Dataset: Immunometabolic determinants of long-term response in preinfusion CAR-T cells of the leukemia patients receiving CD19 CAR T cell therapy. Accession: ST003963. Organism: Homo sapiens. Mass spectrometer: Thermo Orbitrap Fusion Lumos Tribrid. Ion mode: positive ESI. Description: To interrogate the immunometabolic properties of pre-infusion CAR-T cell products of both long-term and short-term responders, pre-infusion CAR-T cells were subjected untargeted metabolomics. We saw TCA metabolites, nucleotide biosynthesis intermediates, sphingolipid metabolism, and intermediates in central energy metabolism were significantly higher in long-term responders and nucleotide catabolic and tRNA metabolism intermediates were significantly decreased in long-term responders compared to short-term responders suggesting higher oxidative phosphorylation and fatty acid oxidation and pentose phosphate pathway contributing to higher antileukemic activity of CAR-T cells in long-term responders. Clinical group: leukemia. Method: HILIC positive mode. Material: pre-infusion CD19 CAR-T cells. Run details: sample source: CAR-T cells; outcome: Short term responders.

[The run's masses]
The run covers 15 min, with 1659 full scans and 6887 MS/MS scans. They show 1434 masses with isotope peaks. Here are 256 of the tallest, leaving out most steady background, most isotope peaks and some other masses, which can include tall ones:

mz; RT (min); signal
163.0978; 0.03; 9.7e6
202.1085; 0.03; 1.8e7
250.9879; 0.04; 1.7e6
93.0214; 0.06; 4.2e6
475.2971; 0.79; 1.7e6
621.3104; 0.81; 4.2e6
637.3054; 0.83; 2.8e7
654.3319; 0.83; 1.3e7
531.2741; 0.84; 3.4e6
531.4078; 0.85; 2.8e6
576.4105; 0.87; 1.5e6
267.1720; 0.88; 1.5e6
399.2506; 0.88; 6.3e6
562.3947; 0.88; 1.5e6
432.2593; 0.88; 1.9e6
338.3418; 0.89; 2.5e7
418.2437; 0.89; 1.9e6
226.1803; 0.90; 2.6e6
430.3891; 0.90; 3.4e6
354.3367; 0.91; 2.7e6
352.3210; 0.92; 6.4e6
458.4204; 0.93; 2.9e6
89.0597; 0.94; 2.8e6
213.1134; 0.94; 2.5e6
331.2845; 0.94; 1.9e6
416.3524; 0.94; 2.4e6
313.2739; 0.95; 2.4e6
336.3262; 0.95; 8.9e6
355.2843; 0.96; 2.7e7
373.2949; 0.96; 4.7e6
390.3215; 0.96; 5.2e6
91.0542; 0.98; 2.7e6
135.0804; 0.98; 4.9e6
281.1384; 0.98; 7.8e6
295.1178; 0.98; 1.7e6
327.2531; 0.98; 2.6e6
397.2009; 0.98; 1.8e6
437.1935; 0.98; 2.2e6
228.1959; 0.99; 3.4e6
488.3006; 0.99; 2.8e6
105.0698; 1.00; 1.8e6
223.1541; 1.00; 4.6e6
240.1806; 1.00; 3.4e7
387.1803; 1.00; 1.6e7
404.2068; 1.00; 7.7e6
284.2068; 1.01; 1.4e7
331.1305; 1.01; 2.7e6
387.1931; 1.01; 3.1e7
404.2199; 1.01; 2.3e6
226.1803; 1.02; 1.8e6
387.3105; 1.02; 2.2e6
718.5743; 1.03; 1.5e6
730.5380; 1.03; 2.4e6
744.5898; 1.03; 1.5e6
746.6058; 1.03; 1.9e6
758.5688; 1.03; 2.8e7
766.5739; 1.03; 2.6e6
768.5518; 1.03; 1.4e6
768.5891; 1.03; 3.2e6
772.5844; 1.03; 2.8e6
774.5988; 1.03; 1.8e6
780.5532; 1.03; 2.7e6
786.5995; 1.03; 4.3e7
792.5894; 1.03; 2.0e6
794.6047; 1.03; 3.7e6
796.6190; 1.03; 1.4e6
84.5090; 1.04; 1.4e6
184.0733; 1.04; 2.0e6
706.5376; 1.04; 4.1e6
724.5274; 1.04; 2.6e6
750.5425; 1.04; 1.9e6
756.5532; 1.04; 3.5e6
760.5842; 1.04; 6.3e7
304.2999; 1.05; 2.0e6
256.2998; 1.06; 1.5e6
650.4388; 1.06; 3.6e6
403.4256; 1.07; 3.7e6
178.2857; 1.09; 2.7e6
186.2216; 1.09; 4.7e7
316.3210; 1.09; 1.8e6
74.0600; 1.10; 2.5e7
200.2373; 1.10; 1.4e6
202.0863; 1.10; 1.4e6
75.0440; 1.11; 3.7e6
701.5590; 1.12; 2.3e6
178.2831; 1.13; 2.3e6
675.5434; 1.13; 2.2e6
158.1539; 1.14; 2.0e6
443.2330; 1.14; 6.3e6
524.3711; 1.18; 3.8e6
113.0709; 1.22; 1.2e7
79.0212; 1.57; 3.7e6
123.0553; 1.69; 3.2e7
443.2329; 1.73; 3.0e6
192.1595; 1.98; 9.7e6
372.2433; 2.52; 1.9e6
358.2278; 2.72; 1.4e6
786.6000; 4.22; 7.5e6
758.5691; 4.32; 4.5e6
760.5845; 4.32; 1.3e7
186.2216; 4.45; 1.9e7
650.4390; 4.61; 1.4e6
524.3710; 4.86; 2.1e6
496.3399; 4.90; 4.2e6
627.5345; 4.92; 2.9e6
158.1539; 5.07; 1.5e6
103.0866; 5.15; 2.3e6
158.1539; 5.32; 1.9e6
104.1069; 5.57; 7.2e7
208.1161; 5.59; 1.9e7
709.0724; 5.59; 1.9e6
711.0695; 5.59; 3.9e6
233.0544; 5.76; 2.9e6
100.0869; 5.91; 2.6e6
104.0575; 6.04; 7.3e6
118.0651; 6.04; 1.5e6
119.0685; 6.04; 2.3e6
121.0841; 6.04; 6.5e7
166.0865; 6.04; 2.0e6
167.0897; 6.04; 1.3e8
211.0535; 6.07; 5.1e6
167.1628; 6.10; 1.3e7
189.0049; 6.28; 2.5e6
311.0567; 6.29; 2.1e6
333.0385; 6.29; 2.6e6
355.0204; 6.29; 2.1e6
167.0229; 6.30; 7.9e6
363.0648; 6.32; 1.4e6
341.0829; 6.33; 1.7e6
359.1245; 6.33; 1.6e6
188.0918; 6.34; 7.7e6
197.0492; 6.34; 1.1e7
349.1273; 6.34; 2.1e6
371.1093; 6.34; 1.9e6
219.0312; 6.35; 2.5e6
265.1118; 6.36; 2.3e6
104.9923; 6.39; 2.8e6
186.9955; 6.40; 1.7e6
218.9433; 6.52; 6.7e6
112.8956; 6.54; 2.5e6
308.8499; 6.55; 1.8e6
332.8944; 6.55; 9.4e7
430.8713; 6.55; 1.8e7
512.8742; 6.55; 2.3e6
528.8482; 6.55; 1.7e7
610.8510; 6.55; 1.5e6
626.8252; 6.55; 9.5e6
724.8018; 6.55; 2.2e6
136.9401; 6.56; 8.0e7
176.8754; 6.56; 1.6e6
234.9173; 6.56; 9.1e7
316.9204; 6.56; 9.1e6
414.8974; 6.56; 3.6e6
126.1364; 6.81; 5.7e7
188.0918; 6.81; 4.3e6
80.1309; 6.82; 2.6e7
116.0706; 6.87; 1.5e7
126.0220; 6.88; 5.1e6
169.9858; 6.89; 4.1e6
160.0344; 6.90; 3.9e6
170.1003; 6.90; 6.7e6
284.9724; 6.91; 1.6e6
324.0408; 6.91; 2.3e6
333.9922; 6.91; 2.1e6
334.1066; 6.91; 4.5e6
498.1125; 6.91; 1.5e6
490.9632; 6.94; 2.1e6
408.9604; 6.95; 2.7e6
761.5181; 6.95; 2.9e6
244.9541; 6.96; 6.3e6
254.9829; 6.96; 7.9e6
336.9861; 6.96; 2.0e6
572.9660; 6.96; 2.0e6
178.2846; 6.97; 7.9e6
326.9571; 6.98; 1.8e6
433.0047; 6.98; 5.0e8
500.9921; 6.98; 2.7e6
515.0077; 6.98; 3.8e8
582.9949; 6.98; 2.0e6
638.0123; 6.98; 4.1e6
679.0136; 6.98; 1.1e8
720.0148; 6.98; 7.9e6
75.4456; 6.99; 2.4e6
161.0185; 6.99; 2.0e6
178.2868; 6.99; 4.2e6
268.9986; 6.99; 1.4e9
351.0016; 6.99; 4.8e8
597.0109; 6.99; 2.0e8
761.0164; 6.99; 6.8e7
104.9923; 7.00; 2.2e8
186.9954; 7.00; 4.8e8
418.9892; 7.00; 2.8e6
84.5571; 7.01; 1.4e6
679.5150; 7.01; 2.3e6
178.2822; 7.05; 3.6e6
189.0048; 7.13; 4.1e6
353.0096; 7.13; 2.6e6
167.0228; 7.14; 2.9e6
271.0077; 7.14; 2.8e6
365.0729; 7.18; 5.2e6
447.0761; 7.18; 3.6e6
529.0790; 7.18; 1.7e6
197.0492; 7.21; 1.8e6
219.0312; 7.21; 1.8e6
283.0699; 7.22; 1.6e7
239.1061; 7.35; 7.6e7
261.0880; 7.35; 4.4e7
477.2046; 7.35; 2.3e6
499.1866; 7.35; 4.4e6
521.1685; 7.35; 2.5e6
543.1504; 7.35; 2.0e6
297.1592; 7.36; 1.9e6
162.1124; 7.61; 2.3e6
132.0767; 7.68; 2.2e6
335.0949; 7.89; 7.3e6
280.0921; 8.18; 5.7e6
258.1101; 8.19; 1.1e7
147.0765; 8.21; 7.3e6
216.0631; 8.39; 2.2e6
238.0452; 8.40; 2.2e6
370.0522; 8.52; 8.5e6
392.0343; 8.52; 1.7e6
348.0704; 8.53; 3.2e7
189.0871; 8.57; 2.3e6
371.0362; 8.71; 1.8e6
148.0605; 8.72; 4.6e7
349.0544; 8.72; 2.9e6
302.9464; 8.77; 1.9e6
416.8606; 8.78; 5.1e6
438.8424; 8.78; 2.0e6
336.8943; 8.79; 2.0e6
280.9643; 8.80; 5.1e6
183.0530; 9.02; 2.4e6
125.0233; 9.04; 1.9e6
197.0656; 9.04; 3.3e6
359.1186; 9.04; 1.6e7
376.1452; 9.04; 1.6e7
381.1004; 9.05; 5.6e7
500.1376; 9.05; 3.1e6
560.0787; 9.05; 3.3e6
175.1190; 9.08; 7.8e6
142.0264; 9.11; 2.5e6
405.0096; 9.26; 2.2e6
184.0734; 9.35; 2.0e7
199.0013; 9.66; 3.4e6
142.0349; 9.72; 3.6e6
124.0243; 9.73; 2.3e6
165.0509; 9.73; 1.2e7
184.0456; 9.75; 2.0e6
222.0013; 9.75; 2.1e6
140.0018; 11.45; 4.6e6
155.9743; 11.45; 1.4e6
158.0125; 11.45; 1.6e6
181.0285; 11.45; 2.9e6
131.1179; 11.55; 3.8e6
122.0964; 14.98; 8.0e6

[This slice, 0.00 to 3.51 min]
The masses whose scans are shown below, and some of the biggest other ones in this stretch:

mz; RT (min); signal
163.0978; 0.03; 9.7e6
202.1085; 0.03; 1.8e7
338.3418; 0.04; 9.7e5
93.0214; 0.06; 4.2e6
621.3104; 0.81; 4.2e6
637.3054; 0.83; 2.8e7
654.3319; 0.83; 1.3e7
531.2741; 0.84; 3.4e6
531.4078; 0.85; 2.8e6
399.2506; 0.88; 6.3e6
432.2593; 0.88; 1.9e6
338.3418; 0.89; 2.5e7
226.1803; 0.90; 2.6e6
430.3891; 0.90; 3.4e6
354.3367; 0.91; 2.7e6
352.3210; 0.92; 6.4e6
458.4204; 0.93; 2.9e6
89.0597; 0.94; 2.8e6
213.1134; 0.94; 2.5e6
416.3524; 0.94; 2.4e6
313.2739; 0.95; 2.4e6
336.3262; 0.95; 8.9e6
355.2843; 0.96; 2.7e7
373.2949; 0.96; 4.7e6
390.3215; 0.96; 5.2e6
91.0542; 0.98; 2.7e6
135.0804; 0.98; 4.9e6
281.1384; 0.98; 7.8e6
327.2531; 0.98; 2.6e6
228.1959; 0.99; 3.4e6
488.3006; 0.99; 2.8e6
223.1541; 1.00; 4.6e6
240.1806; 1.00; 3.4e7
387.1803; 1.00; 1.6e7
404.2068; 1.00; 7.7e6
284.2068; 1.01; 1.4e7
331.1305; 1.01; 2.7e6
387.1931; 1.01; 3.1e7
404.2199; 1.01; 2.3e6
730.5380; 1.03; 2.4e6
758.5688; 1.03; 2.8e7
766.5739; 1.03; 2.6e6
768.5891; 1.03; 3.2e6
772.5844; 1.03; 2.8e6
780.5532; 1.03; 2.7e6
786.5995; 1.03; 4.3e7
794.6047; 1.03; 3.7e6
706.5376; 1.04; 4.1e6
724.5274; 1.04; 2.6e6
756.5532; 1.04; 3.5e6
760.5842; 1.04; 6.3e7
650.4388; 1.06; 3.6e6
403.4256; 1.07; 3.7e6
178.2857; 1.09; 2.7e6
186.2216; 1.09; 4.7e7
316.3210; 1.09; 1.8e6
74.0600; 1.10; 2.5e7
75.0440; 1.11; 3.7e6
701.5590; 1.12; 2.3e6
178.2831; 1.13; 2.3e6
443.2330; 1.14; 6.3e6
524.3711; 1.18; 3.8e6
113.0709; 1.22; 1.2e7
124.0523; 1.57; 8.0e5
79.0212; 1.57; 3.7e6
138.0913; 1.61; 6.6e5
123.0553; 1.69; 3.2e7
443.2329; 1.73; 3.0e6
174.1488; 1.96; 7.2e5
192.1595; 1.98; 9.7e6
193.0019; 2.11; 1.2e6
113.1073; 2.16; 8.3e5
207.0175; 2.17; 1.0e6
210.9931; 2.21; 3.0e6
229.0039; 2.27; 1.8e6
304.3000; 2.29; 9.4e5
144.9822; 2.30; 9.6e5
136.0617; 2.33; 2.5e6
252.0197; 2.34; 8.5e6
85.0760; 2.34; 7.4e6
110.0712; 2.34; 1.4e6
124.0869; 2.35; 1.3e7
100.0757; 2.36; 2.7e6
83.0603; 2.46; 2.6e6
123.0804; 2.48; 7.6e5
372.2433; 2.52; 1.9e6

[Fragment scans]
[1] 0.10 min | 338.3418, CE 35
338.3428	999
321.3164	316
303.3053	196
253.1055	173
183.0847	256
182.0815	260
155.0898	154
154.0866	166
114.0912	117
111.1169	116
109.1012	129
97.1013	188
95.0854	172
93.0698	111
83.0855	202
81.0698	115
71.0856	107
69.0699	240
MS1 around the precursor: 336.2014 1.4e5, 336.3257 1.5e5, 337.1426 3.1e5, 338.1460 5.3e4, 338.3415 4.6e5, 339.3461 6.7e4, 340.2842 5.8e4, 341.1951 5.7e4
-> Ion formula C22H44NO+; adduct and structure open.
Peak assignments:
- m/z 69.0699 C5H9+
- m/z 71.0856 C5H11+
- m/z 81.0698 C6H9+
- m/z 83.0855 C6H11+
- m/z 93.0698 C7H9+
- m/z 95.0854 C7H11+
- m/z 97.1013 C7H13+
- m/z 109.1012 C8H13+
- m/z 111.1169 C8H15+
- m/z 114.0912 C6H12NO+
- m/z 303.3053 C22H39+
- m/z 338.3428 C22H44NO+ precursor

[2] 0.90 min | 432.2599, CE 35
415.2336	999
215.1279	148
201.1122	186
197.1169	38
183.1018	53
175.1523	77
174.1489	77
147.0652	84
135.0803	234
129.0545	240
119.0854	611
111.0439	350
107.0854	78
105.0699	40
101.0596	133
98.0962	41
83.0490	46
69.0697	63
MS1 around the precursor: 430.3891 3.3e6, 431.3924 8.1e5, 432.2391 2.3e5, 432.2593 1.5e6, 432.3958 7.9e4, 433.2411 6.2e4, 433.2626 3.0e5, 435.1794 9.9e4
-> Likely formula C21H34O8 ([M+NH4]+, ion C21H38NO8+).
Peak assignments:
- m/z 69.0697 C5H9+
- m/z 83.0490 C5H7O+
- m/z 101.0596 C5H9O2+
- m/z 107.0854 C8H11+
- m/z 111.0439 C6H7O2+
- m/z 119.0854 C9H11+
- m/z 129.0545 C6H9O3+
- m/z 135.0803 C9H11O+
- m/z 147.0652 C6H11O4+
- m/z 174.1489 C9H20NO2+
- m/z 183.1018 C10H15O3+
- m/z 201.1122 C10H17O4+
- m/z 215.1279 C11H19O4+
- m/z 415.2336 C21H35O8+

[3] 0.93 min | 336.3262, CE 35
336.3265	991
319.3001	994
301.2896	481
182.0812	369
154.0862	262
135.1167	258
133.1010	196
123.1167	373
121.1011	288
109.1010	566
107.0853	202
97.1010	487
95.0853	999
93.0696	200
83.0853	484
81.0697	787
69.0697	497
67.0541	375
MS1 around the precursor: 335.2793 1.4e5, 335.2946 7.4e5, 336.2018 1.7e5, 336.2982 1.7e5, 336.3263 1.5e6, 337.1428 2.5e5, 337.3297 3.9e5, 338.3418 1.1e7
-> Likely formula C22H41NO ([M+H]+, ion C22H42NO+).
Peak assignments:
- m/z 67.0541 C5H7+
- m/z 69.0697 C5H9+
- m/z 81.0697 C6H9+
- m/z 83.0853 C6H11+
- m/z 93.0696 C7H9+
- m/z 95.0853 C7H11+
- m/z 97.1010 C7H13+
- m/z 107.0853 C8H11+
- m/z 109.1010 C8H13+
- m/z 121.1011 C9H13+
- m/z 123.1167 C9H15+
- m/z 133.1010 C10H13+
- m/z 135.1167 C10H15+
- m/z 301.2896 C22H37+
- m/z 319.3001 C22H39O+
- m/z 336.3265 C22H42NO+ precursor

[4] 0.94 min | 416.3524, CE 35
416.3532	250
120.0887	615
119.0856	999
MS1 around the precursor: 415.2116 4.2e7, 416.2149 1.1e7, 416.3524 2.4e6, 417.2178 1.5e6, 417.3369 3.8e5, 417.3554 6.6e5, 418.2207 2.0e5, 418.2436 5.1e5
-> Ion formula C27H46NO2+; adduct and structure open. Likely class: Steroids and steroid derivatives.
Peak assignments:
- m/z 119.0856 C9H11+
- m/z 416.3532 C27H46NO2+ precursor

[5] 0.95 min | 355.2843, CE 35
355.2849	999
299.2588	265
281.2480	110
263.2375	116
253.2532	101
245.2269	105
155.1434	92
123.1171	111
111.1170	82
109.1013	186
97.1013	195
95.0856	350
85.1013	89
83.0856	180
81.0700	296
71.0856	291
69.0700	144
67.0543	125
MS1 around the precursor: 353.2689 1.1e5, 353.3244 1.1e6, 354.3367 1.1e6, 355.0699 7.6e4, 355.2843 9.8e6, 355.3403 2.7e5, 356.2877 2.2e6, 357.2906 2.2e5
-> Ion formula C21H39O4+; adduct and structure open.
Peak assignments:
- m/z 67.0543 C5H7+
- m/z 69.0700 C5H9+
- m/z 71.0856 C5H11+
- m/z 81.0700 C6H9+
- m/z 83.0856 C6H11+
- m/z 85.1013 C6H13+
- m/z 95.0856 C7H11+
- m/z 97.1013 C7H13+
- m/z 109.1013 C8H13+
- m/z 111.1170 C8H15+
- m/z 123.1171 C9H15+
- m/z 155.1434 C10H19O+
- m/z 245.2269 C18H29+
- m/z 253.2532 C17H33O+
- m/z 263.2375 C18H31O+
- m/z 281.2480 C18H33O2+
- m/z 299.2588 C18H35O3+
- m/z 355.2849 C21H39O4+ precursor

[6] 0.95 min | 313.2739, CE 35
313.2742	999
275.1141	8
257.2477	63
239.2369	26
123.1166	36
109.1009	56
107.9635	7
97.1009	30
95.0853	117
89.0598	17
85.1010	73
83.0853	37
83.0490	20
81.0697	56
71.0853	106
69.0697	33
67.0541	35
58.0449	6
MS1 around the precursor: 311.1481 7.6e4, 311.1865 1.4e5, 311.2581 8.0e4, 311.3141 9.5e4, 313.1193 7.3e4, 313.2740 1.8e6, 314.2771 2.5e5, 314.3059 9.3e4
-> Ion formula C19H37O3+; adduct and structure open. Likely class: Glycerolipids.
Peak assignments:
- m/z 67.0541 C5H7+
- m/z 69.0697 C5H9+
- m/z 71.0853 C5H11+
- m/z 81.0697 C6H9+
- m/z 83.0490 C5H7O+
- m/z 83.0853 C6H11+
- m/z 85.1010 C6H13+
- m/z 95.0853 C7H11+
- m/z 97.1009 C7H13+
- m/z 109.1009 C8H13+
- m/z 123.1166 C9H15+
- m/z 239.2369 C16H31O+
- m/z 257.2477 C16H33O2+
- m/z 313.2742 C19H37O3+ precursor

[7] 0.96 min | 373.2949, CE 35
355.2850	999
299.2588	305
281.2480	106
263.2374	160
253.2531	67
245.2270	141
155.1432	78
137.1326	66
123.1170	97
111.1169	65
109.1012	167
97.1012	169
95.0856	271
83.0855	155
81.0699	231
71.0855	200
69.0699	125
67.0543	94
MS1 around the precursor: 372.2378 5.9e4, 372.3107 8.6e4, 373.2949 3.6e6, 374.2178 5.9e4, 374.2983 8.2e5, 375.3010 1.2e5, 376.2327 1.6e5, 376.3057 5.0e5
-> Tentatively the lipid MG 18:1;O (C21H40O5, [M+H]+).
Peak assignments:
- m/z 67.0543 C5H7+
- m/z 69.0699 C5H9+
- m/z 71.0855 C5H11+
- m/z 81.0699 C6H9+
- m/z 83.0855 C6H11+
- m/z 95.0856 C7H11+
- m/z 97.1012 C7H13+
- m/z 109.1012 C8H13+
- m/z 111.1169 C8H15+
- m/z 123.1170 C9H15+
- m/z 137.1326 C10H17+
- m/z 155.1432 C10H19O+
- m/z 245.2270 C18H29+
- m/z 253.2531 C17H33O+
- m/z 263.2374 C18H31O+
- m/z 281.2480 C18H33O2+
- m/z 299.2588 C18H35O3+
- m/z 355.2850 C21H39O4+

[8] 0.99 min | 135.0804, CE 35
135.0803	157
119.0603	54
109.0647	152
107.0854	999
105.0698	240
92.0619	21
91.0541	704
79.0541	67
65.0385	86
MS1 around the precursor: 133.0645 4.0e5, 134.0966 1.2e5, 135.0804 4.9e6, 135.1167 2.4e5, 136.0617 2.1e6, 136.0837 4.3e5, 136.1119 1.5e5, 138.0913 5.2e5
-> Ion formula C9H11O+; adduct and structure open. Likely class: Benzene and substituted derivatives.
Peak assignments:
- m/z 65.0385 C5H5+
- m/z 79.0541 C6H7+
- m/z 91.0541 C7H7+
- m/z 105.0698 C8H9+
- m/z 107.0854 C8H11+
- m/z 109.0647 C7H9O+
- m/z 135.0803 C9H11O+ precursor

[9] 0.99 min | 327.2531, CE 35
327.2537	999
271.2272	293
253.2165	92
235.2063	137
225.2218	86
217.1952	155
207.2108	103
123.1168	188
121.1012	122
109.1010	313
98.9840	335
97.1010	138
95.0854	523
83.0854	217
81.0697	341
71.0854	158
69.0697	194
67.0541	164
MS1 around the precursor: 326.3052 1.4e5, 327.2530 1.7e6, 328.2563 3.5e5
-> Ion formula C19H35O4+; adduct and structure open. A better scan would help confirm this.
Peak assignments:
- m/z 67.0541 C5H7+
- m/z 69.0697 C5H9+
- m/z 71.0854 C5H11+
- m/z 81.0697 C6H9+
- m/z 83.0854 C6H11+
- m/z 95.0854 C7H11+
- m/z 97.1010 C7H13+
- m/z 109.1010 C8H13+
- m/z 121.1012 C9H13+
- m/z 123.1168 C9H15+
- m/z 207.2108 C15H27+
- m/z 217.1952 C16H25+
- m/z 225.2218 C15H29O+
- m/z 235.2063 C16H27O+
- m/z 253.2165 C16H29O2+
- m/z 271.2272 C16H31O3+
- m/z 327.2537 C19H35O4+ precursor

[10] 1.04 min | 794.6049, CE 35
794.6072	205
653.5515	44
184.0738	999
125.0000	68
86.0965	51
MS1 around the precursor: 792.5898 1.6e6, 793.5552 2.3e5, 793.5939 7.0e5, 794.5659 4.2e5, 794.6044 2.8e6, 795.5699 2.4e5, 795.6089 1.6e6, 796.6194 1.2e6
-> Lipid: PC O-38:5 (C46H84NO7P, [M+H]+).
Peak assignments:
- m/z 86.0965 C5H12N+
- m/z 125.0000 C2H6O4P+
- m/z 184.0738 C5H15NO4P+
- m/z 653.5515 C43H73O4+
- m/z 794.6072 C46H85NO7P+ precursor

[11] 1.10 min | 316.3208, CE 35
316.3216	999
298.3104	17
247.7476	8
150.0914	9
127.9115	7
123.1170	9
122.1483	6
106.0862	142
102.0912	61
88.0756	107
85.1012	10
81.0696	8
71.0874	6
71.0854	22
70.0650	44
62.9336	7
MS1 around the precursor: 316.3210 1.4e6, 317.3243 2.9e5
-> Level 3: related to the [M+H]+ ion of 2,2'-(Tetradecylimino)diethanol, CCCCCCCCCCCCCCN(CCO)CCO, with +CH2 (+14.0157 Da). Formula C19H41NO2, [M+H]+. The scaffold is a hypothesis.
Peak assignments:
- m/z 70.0650 C4H8N+
- m/z 71.0854 C5H11+
- m/z 85.1012 C6H13+
- m/z 88.0756 C4H10NO+
- m/z 102.0912 C5H12NO+
- m/z 106.0862 C4H12NO2+
- m/z 298.3104 C19H40NO+
- m/z 316.3216 C19H42NO2+ precursor

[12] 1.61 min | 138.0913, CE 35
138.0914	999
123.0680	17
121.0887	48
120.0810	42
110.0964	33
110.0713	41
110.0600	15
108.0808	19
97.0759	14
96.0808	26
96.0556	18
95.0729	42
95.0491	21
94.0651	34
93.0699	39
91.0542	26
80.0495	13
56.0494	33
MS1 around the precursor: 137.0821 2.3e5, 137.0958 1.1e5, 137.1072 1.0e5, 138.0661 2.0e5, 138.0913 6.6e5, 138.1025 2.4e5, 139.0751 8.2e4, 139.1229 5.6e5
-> Likely formula C8H11NO ([M+H]+, ion C8H12NO+).
Peak assignments:
- m/z 56.0494 C3H6N+
- m/z 80.0495 C5H6N+
- m/z 91.0542 C7H7+
- m/z 93.0699 C7H9+
- m/z 94.0651 C6H8N+
- m/z 95.0491 C6H7O+
- m/z 96.0808 C6H10N+
- m/z 108.0808 C7H10N+
- m/z 110.0600 C6H8NO+
- m/z 110.0964 C7H12N+
- m/z 120.0810 C8H10N+
- m/z 121.0887 C8H11N+•
- m/z 123.0680 C7H9NO+•
- m/z 138.0914 C8H12NO+ precursor

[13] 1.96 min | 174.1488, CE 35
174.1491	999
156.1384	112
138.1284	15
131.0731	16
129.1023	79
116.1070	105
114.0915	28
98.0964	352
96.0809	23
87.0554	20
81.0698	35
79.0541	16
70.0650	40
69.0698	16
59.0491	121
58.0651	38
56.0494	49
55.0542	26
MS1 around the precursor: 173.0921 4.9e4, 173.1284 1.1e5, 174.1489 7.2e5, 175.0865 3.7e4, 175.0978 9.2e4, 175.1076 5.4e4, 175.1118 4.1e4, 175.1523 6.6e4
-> Ion formula C9H20NO2+; adduct and structure open.
Peak assignments:
- m/z 55.0542 C4H7+
- m/z 56.0494 C3H6N+
- m/z 58.0651 C3H8N+
- m/z 59.0491 C3H7O+
- m/z 69.0698 C5H9+
- m/z 70.0650 C4H8N+
- m/z 79.0541 C6H7+
- m/z 81.0698 C6H9+
- m/z 96.0809 C6H10N+
- m/z 98.0964 C6H12N+
- m/z 114.0915 C6H12NO+
- m/z 116.1070 C6H14NO+
- m/z 138.1284 C9H16N+
- m/z 156.1384 C9H18NO+
- m/z 174.1491 C9H20NO2+ precursor

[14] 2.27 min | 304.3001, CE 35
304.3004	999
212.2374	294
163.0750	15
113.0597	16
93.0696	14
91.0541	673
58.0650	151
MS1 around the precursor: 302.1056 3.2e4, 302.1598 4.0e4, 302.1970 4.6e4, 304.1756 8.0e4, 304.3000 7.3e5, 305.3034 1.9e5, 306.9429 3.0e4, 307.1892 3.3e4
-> Ion formula C21H38N+; adduct and structure open. Likely class: Benzene and substituted derivatives.
Peak assignments:
- m/z 58.0650 C3H8N+
- m/z 91.0541 C7H7+
- m/z 212.2374 C14H30N+
- m/z 304.3004 C21H38N+ precursor

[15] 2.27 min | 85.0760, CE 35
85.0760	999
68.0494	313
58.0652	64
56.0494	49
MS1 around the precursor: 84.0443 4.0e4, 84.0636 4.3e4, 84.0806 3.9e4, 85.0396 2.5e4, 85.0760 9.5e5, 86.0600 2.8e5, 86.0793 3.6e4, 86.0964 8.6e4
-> Likely formula C4H8N2 ([M+H]+, ion C4H9N2+).
Peak assignments:
- m/z 56.0494 C3H6N+
- m/z 58.0652 C3H8N+
- m/z 68.0494 C4H6N+
- m/z 85.0760 C4H9N2+ precursor
Possible structures for C4H8N2 [M+H]+ (probability):
- 4-aminobutanenitrile, N#CCCCN 9%
- 2-methylpropane-1,3-diimine, CC(C=N)C=N 4%
- other 87%

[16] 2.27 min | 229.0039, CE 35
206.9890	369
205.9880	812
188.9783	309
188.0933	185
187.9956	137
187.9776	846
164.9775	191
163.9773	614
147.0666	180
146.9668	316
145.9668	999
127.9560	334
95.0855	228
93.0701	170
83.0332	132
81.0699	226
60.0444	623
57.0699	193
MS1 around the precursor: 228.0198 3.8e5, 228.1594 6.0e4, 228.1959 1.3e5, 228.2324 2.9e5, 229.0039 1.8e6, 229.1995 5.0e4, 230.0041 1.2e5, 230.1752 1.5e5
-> Reads as inorganic or metal-containing ion. A better scan would help confirm this.

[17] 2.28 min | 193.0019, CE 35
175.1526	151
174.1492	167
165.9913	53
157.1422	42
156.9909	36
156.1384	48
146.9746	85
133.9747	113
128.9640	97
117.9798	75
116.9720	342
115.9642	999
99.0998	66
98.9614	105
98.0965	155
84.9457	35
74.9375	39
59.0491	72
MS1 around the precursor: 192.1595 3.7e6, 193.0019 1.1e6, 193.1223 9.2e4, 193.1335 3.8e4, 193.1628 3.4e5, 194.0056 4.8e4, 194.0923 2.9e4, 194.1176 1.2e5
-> Reads as nickel adduct ion (NiC6H7N4+).

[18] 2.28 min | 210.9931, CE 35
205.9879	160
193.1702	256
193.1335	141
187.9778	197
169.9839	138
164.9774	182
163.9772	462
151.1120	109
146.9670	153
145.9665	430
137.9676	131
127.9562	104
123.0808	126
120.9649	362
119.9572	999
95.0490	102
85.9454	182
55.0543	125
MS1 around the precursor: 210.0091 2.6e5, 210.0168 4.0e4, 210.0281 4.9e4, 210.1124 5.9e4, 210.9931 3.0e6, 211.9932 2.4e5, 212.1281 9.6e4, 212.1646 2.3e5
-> Reads as inorganic or metal-containing ion.

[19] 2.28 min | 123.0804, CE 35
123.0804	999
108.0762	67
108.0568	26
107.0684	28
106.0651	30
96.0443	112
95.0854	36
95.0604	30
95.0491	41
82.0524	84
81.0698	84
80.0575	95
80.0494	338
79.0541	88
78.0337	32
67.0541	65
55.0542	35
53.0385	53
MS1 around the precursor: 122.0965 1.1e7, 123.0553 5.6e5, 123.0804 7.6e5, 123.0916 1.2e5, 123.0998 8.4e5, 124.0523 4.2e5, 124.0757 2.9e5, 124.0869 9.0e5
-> Likely formula C8H10O ([M+H]+, ion C8H11O+). The spectrum may be mixed.

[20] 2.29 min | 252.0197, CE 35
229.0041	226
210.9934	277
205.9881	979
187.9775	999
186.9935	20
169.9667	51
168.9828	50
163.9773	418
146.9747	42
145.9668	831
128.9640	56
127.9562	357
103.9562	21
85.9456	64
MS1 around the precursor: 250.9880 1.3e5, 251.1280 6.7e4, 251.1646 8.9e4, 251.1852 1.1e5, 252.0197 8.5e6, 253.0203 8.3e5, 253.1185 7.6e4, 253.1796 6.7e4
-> Reads as inorganic or metal-containing ion.

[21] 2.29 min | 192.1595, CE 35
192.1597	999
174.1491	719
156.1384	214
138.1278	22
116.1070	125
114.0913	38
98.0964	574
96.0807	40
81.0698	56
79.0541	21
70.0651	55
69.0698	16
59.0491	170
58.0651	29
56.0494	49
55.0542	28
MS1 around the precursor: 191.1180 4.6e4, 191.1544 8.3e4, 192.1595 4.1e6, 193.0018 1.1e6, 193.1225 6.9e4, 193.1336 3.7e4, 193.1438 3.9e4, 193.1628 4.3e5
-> Triisopropanolamine, C9H21NO3, [M+H]+, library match (level 2). SMILES CC(O)CN(CC(C)O)CC(C)O.
Peak assignments:
- m/z 55.0542 C4H7+
- m/z 56.0494 C3H6N+
- m/z 58.0651 C3H8N+
- m/z 59.0491 C3H7O+
- m/z 69.0698 C5H9+
- m/z 70.0651 C4H8N+
- m/z 79.0541 C6H7+
- m/z 81.0698 C6H9+
- m/z 96.0807 C6H10N+
- m/z 98.0964 C6H12N+
- m/z 114.0913 C6H12NO+
- m/z 116.1070 C6H14NO+
- m/z 138.1278 C9H16N+
- m/z 156.1384 C9H18NO+
- m/z 174.1491 C9H20NO2+
- m/z 192.1597 C9H22NO3+ precursor

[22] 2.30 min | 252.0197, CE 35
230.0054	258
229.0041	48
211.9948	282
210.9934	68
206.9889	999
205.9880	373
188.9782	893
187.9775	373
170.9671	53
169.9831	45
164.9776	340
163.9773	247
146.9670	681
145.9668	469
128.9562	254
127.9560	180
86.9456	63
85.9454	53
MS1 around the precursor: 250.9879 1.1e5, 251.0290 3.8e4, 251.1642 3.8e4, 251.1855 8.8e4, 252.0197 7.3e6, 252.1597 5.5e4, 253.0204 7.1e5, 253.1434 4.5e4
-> Reads as inorganic or metal-containing ion.

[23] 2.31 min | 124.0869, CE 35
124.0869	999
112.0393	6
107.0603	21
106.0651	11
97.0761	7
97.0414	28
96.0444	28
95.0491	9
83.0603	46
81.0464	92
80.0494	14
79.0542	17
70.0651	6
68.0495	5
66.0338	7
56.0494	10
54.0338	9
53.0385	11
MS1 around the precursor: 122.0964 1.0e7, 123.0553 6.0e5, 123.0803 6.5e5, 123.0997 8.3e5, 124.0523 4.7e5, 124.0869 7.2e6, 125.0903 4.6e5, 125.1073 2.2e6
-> Ion formula C6H10N3+; adduct and structure open.

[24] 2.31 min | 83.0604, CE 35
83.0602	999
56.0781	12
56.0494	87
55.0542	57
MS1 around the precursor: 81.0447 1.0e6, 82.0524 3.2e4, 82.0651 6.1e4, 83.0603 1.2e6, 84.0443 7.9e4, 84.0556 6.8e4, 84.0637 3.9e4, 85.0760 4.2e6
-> Likely formula C4H6N2 ([M+H]+, ion C4H7N2+). A better scan would help confirm this.
Peak assignments:
- m/z 56.0494 C3H6N+
- m/z 83.0602 C4H7N2+ precursor
Possible structures for C4H6N2 [M+H]+ (probability):
- Fomepizole, Cc1cn[nH]c1 29%
- 1-Methylimidazole, Cn1ccnc1 6%
- 4-methylimidazole, Cc1cnc[nH]1 5%
- 2-Methylimidazole, Cc1ncc[nH]1 5%
- other 55%

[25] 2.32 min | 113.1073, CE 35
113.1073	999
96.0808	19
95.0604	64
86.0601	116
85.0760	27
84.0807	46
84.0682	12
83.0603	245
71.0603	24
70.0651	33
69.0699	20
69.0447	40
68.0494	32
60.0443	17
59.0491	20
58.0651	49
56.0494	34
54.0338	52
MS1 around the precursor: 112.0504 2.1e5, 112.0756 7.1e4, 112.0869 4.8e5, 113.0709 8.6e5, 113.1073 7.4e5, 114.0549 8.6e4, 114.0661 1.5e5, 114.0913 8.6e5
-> Tentatively 1,4-Diazabicyclo[2.2.2]octane, C1CN2CCN1CC2 or a related isomer (C6H12N2, [M+H]+). The spectrum may be mixed.
Peak assignments:
- m/z 54.0338 C3H4N+
- m/z 56.0494 C3H6N+
- m/z 58.0651 C3H8N+
- m/z 68.0494 C4H6N+
- m/z 69.0447 C3H5N2+
- m/z 69.0699 C5H9+
- m/z 70.0651 C4H8N+
- m/z 71.0603 C3H7N2+
- m/z 83.0603 C4H7N2+
- m/z 84.0807 C5H10N+
- m/z 85.0760 C4H9N2+
- m/z 96.0808 C6H10N+
- m/z 113.1073 C6H13N2+ precursor
Possible structures for C6H12N2 [M+H]+ (probability):
- 1,4-Diazabicyclo[2.2.2]octane, C1CN2CCN1CC2 40%
- other 60%

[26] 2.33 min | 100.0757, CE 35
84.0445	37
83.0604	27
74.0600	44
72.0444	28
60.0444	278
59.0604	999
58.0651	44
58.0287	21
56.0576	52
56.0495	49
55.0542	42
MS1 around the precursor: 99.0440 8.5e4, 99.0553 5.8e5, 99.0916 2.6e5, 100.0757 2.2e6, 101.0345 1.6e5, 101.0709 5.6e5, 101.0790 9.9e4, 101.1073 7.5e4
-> Ion formula C5H10NO+; adduct and structure open. Some main peaks are unassigned, so the spectrum may be mixed.

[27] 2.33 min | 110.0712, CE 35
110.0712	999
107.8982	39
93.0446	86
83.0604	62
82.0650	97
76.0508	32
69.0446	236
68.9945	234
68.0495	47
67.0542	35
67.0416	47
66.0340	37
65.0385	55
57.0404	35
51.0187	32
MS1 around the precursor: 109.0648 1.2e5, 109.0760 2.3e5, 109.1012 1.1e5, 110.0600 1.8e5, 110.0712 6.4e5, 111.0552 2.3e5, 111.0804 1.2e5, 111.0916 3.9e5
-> Ion formula C5H8N3+; adduct and structure open.

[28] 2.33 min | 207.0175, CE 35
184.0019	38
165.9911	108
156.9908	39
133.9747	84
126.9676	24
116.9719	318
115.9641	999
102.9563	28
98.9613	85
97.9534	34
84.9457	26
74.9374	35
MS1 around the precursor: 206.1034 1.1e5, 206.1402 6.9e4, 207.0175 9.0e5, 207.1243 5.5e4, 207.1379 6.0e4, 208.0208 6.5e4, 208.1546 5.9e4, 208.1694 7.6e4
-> Reads as inorganic or metal-containing ion.

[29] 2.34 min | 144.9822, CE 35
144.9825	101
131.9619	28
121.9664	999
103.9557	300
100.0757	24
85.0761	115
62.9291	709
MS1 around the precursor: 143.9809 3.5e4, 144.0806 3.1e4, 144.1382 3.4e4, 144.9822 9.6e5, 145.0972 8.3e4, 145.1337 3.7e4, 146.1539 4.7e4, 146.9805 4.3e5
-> Reads as inorganic or metal-containing ion. A better scan would help confirm this.

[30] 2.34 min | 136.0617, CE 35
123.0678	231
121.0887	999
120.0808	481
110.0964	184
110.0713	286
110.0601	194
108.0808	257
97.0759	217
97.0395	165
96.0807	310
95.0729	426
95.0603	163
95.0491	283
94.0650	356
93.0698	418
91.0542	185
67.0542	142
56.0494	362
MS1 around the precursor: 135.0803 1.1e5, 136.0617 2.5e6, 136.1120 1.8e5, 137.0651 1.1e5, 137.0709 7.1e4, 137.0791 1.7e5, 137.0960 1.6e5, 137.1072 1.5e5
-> Ion formula C5H6N5+; adduct and structure open. A better scan would help confirm this. Some main peaks are unassigned, so the spectrum may be mixed.

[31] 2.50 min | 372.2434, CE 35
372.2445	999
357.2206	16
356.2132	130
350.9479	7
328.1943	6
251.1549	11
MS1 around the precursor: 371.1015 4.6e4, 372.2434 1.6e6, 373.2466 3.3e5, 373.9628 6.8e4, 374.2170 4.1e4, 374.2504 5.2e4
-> Ion formula C25H30N3+; adduct and structure open. Likely class: Benzene and substituted derivatives.
Peak assignments:
- m/z 251.1549 C17H19N2+
- m/z 356.2132 C24H26N3+
- m/z 357.2206 C24H27N3+•
- m/z 372.2445 C25H30N3+ precursor

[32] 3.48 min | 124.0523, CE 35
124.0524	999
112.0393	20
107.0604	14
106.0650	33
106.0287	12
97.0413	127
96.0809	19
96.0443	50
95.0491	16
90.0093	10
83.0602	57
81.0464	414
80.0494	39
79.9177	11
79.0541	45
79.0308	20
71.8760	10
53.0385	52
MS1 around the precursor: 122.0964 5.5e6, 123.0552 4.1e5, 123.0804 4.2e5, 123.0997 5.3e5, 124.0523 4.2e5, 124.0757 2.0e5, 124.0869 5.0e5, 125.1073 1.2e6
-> Precursor loses HCN to 97.0413, HNCO to 81.0464. By mass alone: 96.0443 C5H6NO+, 80.0494 C5H6N+, 79.0541 C6H7+, 53.0385 C4H5+. Formula candidates: C3H11NO2P+, score 0.11. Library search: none. The spectrum may be mixed.

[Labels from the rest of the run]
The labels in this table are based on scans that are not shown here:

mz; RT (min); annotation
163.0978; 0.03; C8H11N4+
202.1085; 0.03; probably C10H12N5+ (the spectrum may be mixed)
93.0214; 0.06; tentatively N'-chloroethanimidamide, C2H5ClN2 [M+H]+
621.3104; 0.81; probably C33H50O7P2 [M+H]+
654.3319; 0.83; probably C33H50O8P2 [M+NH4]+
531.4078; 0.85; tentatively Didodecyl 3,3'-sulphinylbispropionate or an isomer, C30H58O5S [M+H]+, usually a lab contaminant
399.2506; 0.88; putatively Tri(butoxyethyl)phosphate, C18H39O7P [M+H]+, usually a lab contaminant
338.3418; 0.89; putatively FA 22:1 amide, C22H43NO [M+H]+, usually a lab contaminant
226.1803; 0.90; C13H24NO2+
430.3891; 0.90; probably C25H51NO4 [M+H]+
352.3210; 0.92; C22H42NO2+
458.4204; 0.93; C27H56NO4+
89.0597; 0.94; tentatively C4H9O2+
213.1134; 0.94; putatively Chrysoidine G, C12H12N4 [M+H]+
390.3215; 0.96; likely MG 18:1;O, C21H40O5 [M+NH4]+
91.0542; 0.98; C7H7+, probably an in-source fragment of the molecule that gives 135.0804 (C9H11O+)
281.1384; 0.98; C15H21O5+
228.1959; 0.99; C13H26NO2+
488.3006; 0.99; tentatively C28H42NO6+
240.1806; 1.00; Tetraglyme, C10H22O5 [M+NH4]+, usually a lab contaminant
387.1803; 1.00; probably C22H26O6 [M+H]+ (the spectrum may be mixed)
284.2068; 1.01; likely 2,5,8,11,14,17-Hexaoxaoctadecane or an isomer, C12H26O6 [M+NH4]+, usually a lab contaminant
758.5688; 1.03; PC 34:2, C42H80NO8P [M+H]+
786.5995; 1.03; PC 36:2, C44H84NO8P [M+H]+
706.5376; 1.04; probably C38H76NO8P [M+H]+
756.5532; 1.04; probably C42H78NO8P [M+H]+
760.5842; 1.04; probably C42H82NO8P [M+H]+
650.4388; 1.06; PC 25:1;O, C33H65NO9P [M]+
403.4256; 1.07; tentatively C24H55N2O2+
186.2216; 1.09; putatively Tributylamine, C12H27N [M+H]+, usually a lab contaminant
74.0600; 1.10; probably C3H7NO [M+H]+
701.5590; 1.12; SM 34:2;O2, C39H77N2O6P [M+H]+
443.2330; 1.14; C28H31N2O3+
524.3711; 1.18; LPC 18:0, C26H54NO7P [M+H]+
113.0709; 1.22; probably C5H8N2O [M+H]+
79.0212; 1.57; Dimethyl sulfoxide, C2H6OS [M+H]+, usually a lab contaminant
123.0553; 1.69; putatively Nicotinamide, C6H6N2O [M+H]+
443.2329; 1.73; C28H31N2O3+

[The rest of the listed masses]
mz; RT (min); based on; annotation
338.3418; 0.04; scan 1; C22H44NO+
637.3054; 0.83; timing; probably [M+H]+ of the molecule that gives 654.3319 (C33H50O8P2)
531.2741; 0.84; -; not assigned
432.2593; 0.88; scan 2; probably C21H34O8 [M+NH4]+
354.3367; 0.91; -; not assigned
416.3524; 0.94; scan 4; C27H46NO2+
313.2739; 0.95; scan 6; C19H37O3+
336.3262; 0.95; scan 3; probably C22H41NO [M+H]+
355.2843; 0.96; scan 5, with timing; probably [M+H-H2O]+ of the molecule that gives 390.3215 (likely MG 18:1;O)
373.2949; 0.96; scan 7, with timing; probably [M+H]+ of the molecule that gives 390.3215 (likely MG 18:1;O)
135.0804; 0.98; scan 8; C9H11O+
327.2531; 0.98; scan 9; probably C19H35O4+
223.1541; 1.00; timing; probably [M+H]+ of the molecule that gives 240.1806 (Tetraglyme), usually a lab contaminant
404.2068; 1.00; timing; probably [M+NH4]+ of the molecule that gives 387.1803 (C22H26O6)
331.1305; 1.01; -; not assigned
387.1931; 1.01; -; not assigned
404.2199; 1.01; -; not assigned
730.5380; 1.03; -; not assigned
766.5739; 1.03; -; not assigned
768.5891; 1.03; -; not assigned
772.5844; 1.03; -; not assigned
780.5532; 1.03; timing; probably [M+Na]+ of the molecule that gives 758.5688 (PC 34:2)
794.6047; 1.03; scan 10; PC O-38:5, C46H84NO7P [M+H]+
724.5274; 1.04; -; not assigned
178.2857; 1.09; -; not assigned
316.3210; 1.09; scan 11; probably C19H41NO2 [M+H]+
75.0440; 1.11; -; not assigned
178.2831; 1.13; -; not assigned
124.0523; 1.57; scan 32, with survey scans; probably an isotope peak of 123.0553
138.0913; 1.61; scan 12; probably C8H11NO [M+H]+
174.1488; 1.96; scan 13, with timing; probably [M+H-H2O]+ of the molecule that gives 192.1595 (putatively Triisopropanolamine), usually a lab contaminant
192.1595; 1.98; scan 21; putatively Triisopropanolamine, C9H21NO3 [M+H]+, usually a lab contaminant
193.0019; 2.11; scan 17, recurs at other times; probably a nickel adduct ion (perhaps background, or a peak's tail)
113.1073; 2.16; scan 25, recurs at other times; tentatively 1,4-Diazabicyclo[2.2.2]octane or an isomer, C6H12N2 [M+H]+ (the spectrum may be mixed), usually a lab contaminant (perhaps background, or a peak's tail)
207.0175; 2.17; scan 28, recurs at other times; probably an inorganic or metal-containing ion (perhaps background, or a peak's tail)
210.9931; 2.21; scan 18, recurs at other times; probably an inorganic or metal-containing ion (perhaps background, or a peak's tail)
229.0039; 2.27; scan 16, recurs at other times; probably an inorganic or metal-containing ion (perhaps background, or a peak's tail)
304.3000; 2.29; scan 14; C21H38N+
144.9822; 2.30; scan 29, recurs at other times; probably an inorganic or metal-containing ion (perhaps background, or a peak's tail)
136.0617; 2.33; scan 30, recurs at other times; probably C5H6N5+ (the spectrum may be mixed) (perhaps background, or a peak's tail)
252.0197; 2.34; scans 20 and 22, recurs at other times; probably an inorganic or metal-containing ion (perhaps background, or a peak's tail)
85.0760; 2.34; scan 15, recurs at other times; probably C4H8N2 [M+H]+ (perhaps background, or a peak's tail)
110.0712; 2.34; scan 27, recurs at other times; probably C5H8N3+ (perhaps background, or a peak's tail)
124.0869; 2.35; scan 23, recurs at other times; probably C6H10N3+ (perhaps background, or a peak's tail)
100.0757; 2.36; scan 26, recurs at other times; probably C5H10NO+ (the spectrum may be mixed) (perhaps background, or a peak's tail)
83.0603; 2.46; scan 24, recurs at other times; probably C4H6N2 [M+H]+ (perhaps background, or a peak's tail)
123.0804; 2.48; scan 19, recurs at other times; probably C8H10O [M+H]+ (the spectrum may be mixed) (perhaps background, or a peak's tail)
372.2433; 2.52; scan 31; C25H30N3+

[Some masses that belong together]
- At 0.83 min, 2 masses probably come from one molecule, C33H50O8P2: 654.3319 [M+NH4]+ and 637.3054 [M+H]+.
- At 0.96 min, 3 masses probably come from one molecule, likely MG 18:1;O (C21H40O5): 390.3215 [M+NH4]+, 373.2949 [M+H]+ and 355.2843 [M+H-H2O]+.
- At 1.00 min, 2 masses probably come from one molecule, Tetraglyme (C10H22O5), usually a lab contaminant: 240.1806 [M+NH4]+ and 223.1541 [M+H]+.
- At 1.00 min, 2 masses probably come from one molecule, C22H26O6: 387.1803 [M+H]+ and 404.2068 [M+NH4]+.
- At 1.03 min, 2 masses probably come from one molecule, PC 34:2 (C42H80NO8P): 758.5688 [M+H]+ and 780.5532 [M+Na]+.
- At 1.98 min, 2 masses probably come from one molecule, putatively Triisopropanolamine (C9H21NO3), usually a lab contaminant: 192.1595 [M+H]+ and 174.1488 [M+H-H2O]+.